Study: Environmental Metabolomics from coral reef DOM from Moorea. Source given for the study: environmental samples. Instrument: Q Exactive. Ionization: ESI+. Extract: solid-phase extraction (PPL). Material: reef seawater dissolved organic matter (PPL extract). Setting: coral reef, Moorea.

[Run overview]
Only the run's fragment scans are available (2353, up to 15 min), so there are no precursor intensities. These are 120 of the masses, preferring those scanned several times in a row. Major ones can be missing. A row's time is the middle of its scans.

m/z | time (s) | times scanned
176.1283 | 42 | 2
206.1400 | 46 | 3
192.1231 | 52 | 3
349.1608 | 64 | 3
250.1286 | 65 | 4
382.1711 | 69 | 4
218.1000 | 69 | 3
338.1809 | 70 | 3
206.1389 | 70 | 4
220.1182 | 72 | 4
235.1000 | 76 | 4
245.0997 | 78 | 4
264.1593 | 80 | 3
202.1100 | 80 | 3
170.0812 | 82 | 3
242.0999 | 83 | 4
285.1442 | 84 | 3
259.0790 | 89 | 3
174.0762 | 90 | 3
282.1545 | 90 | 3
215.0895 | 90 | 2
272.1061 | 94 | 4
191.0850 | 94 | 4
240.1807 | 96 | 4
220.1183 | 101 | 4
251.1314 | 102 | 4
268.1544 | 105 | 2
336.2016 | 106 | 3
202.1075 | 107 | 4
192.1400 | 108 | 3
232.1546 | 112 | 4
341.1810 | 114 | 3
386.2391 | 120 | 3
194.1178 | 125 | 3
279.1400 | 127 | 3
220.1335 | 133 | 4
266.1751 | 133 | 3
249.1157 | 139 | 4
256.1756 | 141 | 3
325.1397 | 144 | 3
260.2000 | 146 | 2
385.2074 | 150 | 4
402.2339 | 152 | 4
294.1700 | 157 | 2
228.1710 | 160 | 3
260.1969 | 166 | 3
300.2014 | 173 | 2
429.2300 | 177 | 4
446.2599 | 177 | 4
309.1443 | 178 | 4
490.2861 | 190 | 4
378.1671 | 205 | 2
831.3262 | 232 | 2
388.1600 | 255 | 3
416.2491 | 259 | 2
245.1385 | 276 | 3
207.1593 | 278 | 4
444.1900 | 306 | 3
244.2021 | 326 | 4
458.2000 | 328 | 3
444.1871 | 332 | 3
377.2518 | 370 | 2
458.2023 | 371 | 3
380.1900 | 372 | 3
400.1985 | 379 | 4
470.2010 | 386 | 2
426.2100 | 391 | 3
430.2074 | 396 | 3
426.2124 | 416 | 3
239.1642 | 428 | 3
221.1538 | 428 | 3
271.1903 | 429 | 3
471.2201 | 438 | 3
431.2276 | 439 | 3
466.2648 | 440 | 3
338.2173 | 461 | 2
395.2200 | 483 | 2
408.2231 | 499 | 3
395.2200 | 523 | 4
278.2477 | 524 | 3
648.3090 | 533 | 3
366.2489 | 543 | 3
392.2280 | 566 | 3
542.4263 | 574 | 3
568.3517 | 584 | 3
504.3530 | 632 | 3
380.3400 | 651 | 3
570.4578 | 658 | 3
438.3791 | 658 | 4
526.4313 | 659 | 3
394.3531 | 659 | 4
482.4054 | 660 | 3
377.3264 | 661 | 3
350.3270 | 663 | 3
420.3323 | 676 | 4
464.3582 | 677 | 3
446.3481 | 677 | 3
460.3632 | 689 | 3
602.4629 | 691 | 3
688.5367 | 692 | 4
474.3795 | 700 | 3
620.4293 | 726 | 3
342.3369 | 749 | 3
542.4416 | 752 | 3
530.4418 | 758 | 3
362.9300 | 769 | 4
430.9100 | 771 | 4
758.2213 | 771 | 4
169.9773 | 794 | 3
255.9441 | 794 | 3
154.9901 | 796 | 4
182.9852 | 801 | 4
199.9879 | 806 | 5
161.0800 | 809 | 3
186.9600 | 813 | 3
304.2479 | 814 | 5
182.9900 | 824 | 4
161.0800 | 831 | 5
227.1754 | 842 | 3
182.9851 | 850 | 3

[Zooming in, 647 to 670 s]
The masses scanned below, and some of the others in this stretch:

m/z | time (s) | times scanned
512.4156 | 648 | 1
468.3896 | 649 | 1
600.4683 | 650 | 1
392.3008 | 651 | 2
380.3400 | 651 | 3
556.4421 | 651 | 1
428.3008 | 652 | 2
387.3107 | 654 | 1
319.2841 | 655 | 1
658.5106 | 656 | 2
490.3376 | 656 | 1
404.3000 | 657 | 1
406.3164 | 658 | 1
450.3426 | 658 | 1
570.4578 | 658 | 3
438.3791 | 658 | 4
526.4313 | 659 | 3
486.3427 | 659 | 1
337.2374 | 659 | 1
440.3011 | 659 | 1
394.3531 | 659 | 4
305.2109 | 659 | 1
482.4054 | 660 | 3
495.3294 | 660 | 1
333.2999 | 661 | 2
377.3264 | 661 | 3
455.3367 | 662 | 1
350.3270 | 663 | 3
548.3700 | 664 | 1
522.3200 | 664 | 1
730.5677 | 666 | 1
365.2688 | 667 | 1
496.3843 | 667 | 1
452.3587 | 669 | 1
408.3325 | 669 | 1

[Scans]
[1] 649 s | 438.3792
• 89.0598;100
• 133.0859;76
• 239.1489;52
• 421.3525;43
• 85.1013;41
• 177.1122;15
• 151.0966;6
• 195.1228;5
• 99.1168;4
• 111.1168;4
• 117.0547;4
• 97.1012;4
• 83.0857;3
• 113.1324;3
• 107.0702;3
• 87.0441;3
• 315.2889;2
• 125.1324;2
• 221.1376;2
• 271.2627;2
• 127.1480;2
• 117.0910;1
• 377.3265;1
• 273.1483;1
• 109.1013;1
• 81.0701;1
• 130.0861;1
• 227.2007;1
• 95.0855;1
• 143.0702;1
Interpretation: Likely formula C23H48O6 ([M+NH4]+, ion C23H52NO6+). Likely class: Organooxygen compounds.
Peaks:
- 85.1013 = C6H13+
- 99.1168 = C7H15+
- 111.1168 = C8H15+
- 117.0547 = C5H9O3+
- 151.0966 = C6H15O4+
- 195.1228 = C8H19O5+
- 239.1489 = C10H23O6+
- 421.3525 = C23H49O6+ loss of NH3

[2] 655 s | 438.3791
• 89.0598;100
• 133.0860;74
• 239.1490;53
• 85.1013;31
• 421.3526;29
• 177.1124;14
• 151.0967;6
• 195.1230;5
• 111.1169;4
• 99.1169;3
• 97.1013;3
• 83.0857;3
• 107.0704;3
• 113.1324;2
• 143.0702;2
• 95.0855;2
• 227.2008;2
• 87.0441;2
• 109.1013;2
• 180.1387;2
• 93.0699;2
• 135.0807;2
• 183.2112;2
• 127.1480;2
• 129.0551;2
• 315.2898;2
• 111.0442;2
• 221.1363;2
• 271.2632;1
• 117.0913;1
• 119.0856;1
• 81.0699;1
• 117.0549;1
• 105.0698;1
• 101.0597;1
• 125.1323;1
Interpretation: Likely formula C23H48O6 ([M+NH4]+, ion C23H52NO6+). Likely class: Organooxygen compounds.
Peaks:
- 85.1013 = C6H13+
- 151.0967 = C6H15O4+
- 195.1230 = C8H19O5+
- 239.1490 = C10H23O6+
- 421.3526 = C23H49O6+ loss of NH3

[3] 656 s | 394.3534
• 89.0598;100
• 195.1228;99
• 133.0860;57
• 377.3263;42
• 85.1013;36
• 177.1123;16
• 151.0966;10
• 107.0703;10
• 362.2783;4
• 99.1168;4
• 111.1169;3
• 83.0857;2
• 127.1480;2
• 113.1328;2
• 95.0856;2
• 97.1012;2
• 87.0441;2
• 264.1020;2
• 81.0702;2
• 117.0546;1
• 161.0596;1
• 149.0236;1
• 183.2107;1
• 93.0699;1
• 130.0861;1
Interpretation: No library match. No confident formula. Neutral losses: NH3 to 377.3263. Fragments with one fitting formula: 151.0966 C6H15O4+, 133.0860 C6H13O3+, 107.0703 C4H11O3+, 89.0598 C4H9O2+, 85.1013 C6H13+. Commonly read as 133.0860 (polyethylene glycol unit), 89.0598 (polyethylene glycol unit), though other structures fit.

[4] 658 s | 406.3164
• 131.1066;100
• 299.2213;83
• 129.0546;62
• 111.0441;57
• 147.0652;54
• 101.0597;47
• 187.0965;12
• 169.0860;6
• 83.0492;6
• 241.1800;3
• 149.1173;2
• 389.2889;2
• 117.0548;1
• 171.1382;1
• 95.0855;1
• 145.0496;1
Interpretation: Likely formula C21H40O6 ([M+NH4]+, ion C21H44NO6+). Likely class: Fatty Acyls.
Peaks:
- 83.0492 = C5H7O+
- 101.0597 = C5H9O2+
- 111.0441 = C6H7O2+
- 129.0546 = C6H9O3+
- 131.1066 = C7H15O2+
- 147.0652 = C6H11O4+
- 169.0860 = C9H13O3+
- 187.0965 = C9H15O4+

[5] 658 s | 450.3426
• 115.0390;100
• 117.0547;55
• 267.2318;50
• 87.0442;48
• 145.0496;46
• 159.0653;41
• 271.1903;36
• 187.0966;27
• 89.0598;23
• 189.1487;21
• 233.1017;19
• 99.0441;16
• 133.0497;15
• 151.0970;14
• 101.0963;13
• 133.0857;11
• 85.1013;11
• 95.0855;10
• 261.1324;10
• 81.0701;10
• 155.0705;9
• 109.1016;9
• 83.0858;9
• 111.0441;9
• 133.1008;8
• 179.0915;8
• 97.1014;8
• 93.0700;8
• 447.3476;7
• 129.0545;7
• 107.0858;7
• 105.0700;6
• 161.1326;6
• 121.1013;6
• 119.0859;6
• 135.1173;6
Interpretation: Likely formula C23H44O7 ([M+NH4]+, ion C23H48NO7+).
Peaks:
- 81.0701 = C6H9+
- 83.0858 = C6H11+
- 85.1013 = C6H13+
- 87.0442 = C4H7O2+
- 89.0598 = C4H9O2+
- 93.0700 = C7H9+
- 95.0855 = C7H11+
- 97.1014 = C7H13+
- 99.0441 = C5H7O2+
- 101.0963 = C6H13O+
- 105.0700 = C8H9+
- 107.0858 = C8H11+
- 109.1016 = C8H13+
- 111.0441 = C6H7O2+
- 115.0390 = C5H7O3+
- 117.0547 = C5H9O3+
- 119.0859 = C9H11+
- 121.1013 = C9H13+
- 129.0545 = C6H9O3+
- 133.0497 = C5H9O4+
- 133.0857 = C6H13O3+
- 133.1008 = C10H13+
- 135.1173 = C10H15+
- 145.0496 = C6H9O4+
- 151.0970 = C6H15O4+
- 155.0705 = C8H11O3+
- 159.0653 = C7H11O4+
- 161.1326 = C12H17+
- 179.0915 = C7H15O5+
- 187.0966 = C9H15O4+
- 189.1487 = C10H21O3+
- 233.1017 = C10H17O6+

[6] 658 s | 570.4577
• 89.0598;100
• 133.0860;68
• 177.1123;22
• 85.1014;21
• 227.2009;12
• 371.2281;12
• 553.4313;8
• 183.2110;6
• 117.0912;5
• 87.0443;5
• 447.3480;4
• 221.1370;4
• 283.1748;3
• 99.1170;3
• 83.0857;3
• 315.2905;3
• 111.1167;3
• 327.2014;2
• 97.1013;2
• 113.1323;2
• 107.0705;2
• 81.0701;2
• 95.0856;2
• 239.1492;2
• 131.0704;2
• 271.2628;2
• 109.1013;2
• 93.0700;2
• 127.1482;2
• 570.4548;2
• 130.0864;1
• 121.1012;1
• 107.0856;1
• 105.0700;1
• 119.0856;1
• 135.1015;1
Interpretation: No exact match. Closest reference: Polidocanol, CCCCCCCCCCCCOCCOCCOCCOCCOCCOCCOCCOCCOCCO ([M+NH4]+ 600.4681), shifted by -30.0106 (-CH2O). Ion C29H64NO9+, neutral C29H60O9. The link is tentative.
Peaks:
- 83.0857 = C6H11+
- 85.1014 = C6H13+
- 87.0443 = C4H7O2+
- 89.0598 = C4H9O2+
- 97.1013 = C7H13+
- 99.1170 = C7H15+
- 107.0705 = C4H11O3+
- 111.1167 = C8H15+
- 113.1323 = C8H17+
- 117.0912 = C6H13O2+
- 127.1482 = C9H19+
- 131.0704 = C6H11O3+
- 133.0860 = C6H13O3+
- 135.1015 = C6H15O3+
- 177.1123 = C8H17O4+
- 183.2110 = C13H27+
- 239.1492 = C10H23O6+
- 271.2628 = C17H35O2+
- 283.1748 = C12H27O7+
- 327.2014 = C14H31O8+
- 371.2281 = C16H35O9+
- 553.4313 = C29H61O9+ loss of NH3
- 570.4548 = precursor

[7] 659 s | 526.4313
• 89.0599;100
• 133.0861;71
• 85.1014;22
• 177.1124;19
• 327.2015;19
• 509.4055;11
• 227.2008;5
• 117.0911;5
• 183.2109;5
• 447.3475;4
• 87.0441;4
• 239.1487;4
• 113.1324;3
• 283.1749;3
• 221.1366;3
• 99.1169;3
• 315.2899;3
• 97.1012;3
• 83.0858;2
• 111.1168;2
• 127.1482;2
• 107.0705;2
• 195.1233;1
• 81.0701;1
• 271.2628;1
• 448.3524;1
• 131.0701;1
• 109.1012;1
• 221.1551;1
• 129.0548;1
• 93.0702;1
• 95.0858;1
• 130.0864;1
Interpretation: Likely formula C27H56O8 ([M+NH4]+, ion C27H60NO8+). Likely class: Organooxygen compounds.
Peaks:
- 85.1014 = C6H13+
- 117.0911 = C6H13O2+
- 183.2109 = C13H27+
- 227.2008 = C14H27O2+
- 327.2015 = C14H31O8+
- 509.4055 = C27H57O8+ loss of NH3
Ranked candidates for C27H56O8 [M+NH4]+:
- CCCCCCCCCCCCCOCCOCCOCCOCCOCCOCCOCCO: 19%
- CCCCCCCCCCCC(C)OCCOCCOCCOCCOCCOCCOCCO (in silico): 10%
- none of these: 71%

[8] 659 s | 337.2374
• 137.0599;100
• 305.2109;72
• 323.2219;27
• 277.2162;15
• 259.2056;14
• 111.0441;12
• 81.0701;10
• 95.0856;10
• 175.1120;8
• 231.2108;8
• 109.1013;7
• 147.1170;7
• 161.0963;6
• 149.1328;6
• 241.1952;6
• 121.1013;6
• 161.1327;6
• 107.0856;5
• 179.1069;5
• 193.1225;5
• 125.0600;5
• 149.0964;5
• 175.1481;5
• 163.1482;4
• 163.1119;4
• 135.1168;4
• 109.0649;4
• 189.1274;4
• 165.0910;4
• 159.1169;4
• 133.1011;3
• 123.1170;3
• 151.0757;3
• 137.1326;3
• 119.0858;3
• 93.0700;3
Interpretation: The ion is C20H33O4+.
Peaks:
- 81.0701 = C6H9+
- 95.0856 = C7H11+
- 107.0856 = C8H11+
- 109.1013 = C8H13+
- 111.0441 = C6H7O2+
- 121.1013 = C9H13+
- 125.0600 = C7H9O2+
- 135.1168 = C10H15+
- 137.0599 = C8H9O2+
- 147.1170 = C11H15+
- 149.0964 = C10H13O+
- 149.1328 = C11H17+
- 161.0963 = C11H13O+
- 161.1327 = C12H17+
- 163.1119 = C11H15O+
- 163.1482 = C12H19+
- 175.1120 = C12H15O+
- 175.1481 = C13H19+
- 179.1069 = C11H15O2+
- 193.1225 = C12H17O2+
- 231.2108 = C17H27+
- 241.1952 = C18H25+
- 259.2056 = C18H27O+ loss of C2H6O3
- 277.2162 = C18H29O2+ loss of C2H4O2
- 305.2109 = C19H29O3+ loss of CH4O
- 323.2219 = C19H31O4+ loss of CH2

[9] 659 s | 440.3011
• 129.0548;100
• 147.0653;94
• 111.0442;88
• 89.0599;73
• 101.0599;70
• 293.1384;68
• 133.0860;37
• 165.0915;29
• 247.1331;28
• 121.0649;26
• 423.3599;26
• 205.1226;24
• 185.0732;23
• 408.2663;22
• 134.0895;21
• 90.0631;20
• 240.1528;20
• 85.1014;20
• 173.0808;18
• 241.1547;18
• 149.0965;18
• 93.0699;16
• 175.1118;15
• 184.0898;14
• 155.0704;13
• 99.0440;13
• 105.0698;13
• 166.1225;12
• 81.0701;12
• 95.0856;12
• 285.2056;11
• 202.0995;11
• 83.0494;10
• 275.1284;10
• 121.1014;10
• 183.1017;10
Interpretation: Ion formula probably C24H42NO6+.
Peaks:
- 81.0701 = C6H9+
- 83.0494 = C5H7O+
- 85.1014 = C6H13+
- 93.0699 = C7H9+
- 95.0856 = C7H11+
- 99.0440 = C5H7O2+
- 101.0599 = C5H9O2+
- 105.0698 = C8H9+
- 111.0442 = C6H7O2+
- 121.0649 = C8H9O+
- 121.1014 = C9H13+
- 129.0548 = C6H9O3+
- 147.0653 = C6H11O4+
- 149.0965 = C10H13O+
- 155.0704 = C8H11O3+
- 165.0915 = C10H13O2+
- 166.1225 = C10H16NO+
- 173.0808 = C8H13O4+
- 175.1118 = C12H15O+
- 183.1017 = C10H15O3+
- 202.0995 = C13H14O2+•
- 205.1226 = C13H17O2+
- 285.2056 = C16H29O4+

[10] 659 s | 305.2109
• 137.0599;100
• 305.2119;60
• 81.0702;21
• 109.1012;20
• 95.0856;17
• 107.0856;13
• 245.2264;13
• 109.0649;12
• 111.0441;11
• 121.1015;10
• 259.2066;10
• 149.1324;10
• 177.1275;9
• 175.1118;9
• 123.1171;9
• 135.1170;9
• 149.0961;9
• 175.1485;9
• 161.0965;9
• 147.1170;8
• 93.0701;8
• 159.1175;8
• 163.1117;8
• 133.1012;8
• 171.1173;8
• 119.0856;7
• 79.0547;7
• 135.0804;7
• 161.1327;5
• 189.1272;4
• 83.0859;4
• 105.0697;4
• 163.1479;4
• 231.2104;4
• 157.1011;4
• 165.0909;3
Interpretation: The ion is C19H29O3+.
Peaks:
- 79.0547 = C6H7+
- 81.0702 = C6H9+
- 83.0859 = C6H11+
- 93.0701 = C7H9+
- 95.0856 = C7H11+
- 107.0856 = C8H11+
- 109.0649 = C7H9O+
- 109.1012 = C8H13+
- 111.0441 = C6H7O2+
- 119.0856 = C9H11+
- 121.1015 = C9H13+
- 123.1171 = C9H15+
- 133.1012 = C10H13+
- 135.0804 = C9H11O+
- 135.1170 = C10H15+
- 137.0599 = C8H9O2+
- 147.1170 = C11H15+
- 149.0961 = C10H13O+
- 149.1324 = C11H17+
- 159.1175 = C12H15+
- 161.0965 = C11H13O+
- 161.1327 = C12H17+
- 163.1117 = C11H15O+
- 171.1173 = C13H15+
- 175.1118 = C12H15O+
- 175.1485 = C13H19+
- 177.1275 = C12H17O+
- 189.1272 = C13H17O+
- 259.2066 = C18H27O+ loss of CH2O2
- 305.2119 = precursor

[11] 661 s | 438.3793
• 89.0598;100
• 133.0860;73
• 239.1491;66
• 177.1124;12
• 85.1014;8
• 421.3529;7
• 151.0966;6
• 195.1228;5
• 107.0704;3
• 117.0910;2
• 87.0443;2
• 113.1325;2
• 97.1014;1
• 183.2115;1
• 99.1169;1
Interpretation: Likely formula C23H48O6 ([M+NH4]+, ion C23H52NO6+). Likely class: Organooxygen compounds.
Peaks:
- 85.1014 = C6H13+
- 151.0966 = C6H15O4+
- 195.1228 = C8H19O5+
- 239.1491 = C10H23O6+
- 421.3529 = C23H49O6+ loss of NH3

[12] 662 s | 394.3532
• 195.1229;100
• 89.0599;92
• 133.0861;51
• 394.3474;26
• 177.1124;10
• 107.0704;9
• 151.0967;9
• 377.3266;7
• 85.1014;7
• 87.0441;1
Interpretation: Likely formula C21H44O5 ([M+NH4]+, ion C21H48NO5+). Likely class: Organooxygen compounds.
Peaks:
- 85.1014 = C6H13+
- 107.0704 = C4H11O3+
- 151.0967 = C6H15O4+
- 195.1229 = C8H19O5+
- 377.3266 = C21H45O5+ loss of NH3
Ranked candidates for C21H44O5 [M+NH4]+:
- 2-[2-[2-(2-tridecoxyethoxy)ethoxy]ethoxy]ethanol, CCCCCCCCCCCCCOCCOCCOCCOCCO: 13%
- 2-[2-[2-(2-tridecan-7-yloxyethoxy)ethoxy]ethoxy]ethanol, CCCCCCC(CCCCCC)OCCOCCOCCOCCO: 6%
- CCCCCCCCCCCC(C)OCCOCCOCCOCCO (in silico): 4%
- none of these: 77%

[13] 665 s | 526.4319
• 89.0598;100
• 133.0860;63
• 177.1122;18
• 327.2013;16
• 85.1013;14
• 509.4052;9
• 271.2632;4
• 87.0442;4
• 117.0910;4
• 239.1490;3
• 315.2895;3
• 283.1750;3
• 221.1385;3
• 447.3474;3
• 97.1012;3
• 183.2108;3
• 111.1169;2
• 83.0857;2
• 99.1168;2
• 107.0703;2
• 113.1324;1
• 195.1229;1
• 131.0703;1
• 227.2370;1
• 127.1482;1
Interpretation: Likely formula C27H56O8 ([M+NH4]+, ion C27H60NO8+). Likely class: Organooxygen compounds.
Peaks:
- 85.1013 = C6H13+
- 327.2013 = C14H31O8+
- 509.4052 = C27H57O8+ loss of NH3
Ranked candidates for C27H56O8 [M+NH4]+:
- CCCCCCCCCCCCCOCCOCCOCCOCCOCCOCCOCCO: 19%
- CCCCCCCCCCCC(C)OCCOCCOCCOCCOCCOCCOCCO (in silico): 10%
- none of these: 71%

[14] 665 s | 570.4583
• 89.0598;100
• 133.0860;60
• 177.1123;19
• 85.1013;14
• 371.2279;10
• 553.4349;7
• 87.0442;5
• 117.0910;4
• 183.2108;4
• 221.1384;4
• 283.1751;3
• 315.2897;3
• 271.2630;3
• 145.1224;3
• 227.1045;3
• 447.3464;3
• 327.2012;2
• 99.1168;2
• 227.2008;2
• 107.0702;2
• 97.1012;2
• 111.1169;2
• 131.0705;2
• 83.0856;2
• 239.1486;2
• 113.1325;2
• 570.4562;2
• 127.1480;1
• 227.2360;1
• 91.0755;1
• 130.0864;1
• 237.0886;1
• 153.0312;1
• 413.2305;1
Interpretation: Level 3: related to the [M+NH4]+ ion of Polidocanol, CCCCCCCCCCCCOCCOCCOCCOCCOCCOCCOCCOCCOCCO, with -CH2O (-30.0106 Da). So [M+NH4]+ of C29H60O9. Treat the relationship as a lead only.
Peaks:
- 83.0856 = C6H11+
- 85.1013 = C6H13+
- 87.0442 = C4H7O2+
- 89.0598 = C4H9O2+
- 91.0755 = C4H11O2+
- 97.1012 = C7H13+
- 99.1168 = C7H15+
- 107.0702 = C4H11O3+
- 111.1169 = C8H15+
- 113.1325 = C8H17+
- 117.0910 = C6H13O2+
- 127.1480 = C9H19+
- 131.0705 = C6H11O3+
- 133.0860 = C6H13O3+
- 177.1123 = C8H17O4+
- 183.2108 = C13H27+
- 221.1384 = C10H21O5+
- 227.2360 = C15H31O+
- 239.1486 = C10H23O6+
- 271.2630 = C17H35O2+
- 283.1751 = C12H27O7+
- 327.2012 = C14H31O8+
- 371.2279 = C16H35O9+
- 570.4562 = precursor

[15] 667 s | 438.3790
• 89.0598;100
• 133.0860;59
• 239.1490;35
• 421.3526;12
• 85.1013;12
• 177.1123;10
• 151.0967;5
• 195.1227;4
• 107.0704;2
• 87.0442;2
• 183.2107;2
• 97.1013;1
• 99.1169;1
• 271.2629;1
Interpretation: Likely formula C23H48O6 ([M+NH4]+, ion C23H52NO6+). Likely class: Organooxygen compounds.
Peaks:
- 85.1013 = C6H13+
- 151.0967 = C6H15O4+
- 195.1227 = C8H19O5+
- 239.1490 = C10H23O6+
- 421.3526 = C23H49O6+ loss of NH3

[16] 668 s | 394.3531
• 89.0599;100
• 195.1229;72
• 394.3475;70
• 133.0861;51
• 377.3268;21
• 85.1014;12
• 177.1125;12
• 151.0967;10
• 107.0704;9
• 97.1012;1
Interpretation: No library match. No confident formula. Neutral losses: NH3 to 377.3268. Fragments with one fitting formula: 151.0967 C6H15O4+, 133.0861 C6H13O3+, 107.0704 C4H11O3+, 89.0599 C4H9O2+, 85.1014 C6H13+. Commonly read as 133.0861 (polyethylene glycol unit), 89.0599 (polyethylene glycol unit), though other structures fit.

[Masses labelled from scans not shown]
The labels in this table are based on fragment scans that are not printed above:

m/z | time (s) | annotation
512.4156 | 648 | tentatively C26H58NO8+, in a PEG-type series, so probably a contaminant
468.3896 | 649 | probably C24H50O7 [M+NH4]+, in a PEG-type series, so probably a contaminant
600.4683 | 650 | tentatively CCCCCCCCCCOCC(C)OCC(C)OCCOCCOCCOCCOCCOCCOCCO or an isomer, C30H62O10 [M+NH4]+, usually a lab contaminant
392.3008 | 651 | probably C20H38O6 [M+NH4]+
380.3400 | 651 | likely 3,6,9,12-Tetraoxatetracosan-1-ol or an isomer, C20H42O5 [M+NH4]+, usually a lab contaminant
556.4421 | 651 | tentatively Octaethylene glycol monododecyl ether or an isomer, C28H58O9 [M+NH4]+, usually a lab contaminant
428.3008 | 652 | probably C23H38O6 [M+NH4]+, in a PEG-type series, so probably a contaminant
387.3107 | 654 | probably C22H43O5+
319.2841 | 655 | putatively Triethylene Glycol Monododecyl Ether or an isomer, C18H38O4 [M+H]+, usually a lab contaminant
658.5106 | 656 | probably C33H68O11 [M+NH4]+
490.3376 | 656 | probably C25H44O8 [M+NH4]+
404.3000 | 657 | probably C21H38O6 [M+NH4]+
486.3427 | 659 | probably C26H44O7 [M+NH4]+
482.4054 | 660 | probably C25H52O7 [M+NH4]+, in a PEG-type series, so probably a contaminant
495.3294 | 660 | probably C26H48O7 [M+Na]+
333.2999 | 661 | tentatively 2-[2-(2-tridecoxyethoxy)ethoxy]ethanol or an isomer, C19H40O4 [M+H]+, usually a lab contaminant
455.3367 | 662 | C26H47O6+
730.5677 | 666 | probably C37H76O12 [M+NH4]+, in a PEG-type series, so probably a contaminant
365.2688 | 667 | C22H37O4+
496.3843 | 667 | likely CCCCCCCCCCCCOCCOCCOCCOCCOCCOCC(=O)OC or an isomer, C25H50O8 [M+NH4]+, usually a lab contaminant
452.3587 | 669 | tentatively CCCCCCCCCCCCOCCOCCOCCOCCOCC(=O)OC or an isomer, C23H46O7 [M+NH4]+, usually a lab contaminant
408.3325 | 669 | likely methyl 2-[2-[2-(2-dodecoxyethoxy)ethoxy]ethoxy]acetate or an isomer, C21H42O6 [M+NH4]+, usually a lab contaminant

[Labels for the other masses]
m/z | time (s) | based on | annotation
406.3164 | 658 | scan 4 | probably C21H40O6 [M+NH4]+
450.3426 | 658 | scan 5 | probably C23H44O7 [M+NH4]+
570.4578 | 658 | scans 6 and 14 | probably C29H60O9 [M+NH4]+, in a PEG-type series, so probably a contaminant
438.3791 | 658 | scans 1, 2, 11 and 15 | probably C23H48O6 [M+NH4]+, in a PEG-type series, so probably a contaminant
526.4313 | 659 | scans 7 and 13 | probably C27H56O8 [M+NH4]+, in a PEG-type series, so probably a contaminant
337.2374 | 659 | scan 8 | C20H33O4+
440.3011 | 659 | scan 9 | tentatively C24H42NO6+
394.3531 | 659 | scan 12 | probably C21H44O5 [M+NH4]+, in a PEG-type series, so probably a contaminant
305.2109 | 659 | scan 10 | C19H29O3+
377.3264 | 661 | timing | probably [M+H]+ of the molecule that gives 394.3531 (C21H44O5), in a PEG-type series, so probably a contaminant
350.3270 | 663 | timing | probably [M+NH4]+ of the molecule that gives 333.2999 (tentatively 2-[2-(2-tridecoxyethoxy)ethoxy]ethanol or an isomer), usually a lab contaminant
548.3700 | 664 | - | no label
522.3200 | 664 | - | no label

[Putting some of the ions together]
- At 659 s, 2 masses probably come from one molecule, C21H44O5, in a PEG-type series, so probably a contaminant: 394.3531 [M+NH4]+ and 377.3264 [M+H]+.
- At 661 s, 2 masses probably come from one molecule, tentatively 2-[2-(2-tridecoxyethoxy)ethoxy]ethanol or an isomer (C19H40O4), usually a lab contaminant: 333.2999 [M+H]+ and 350.3270 [M+NH4]+.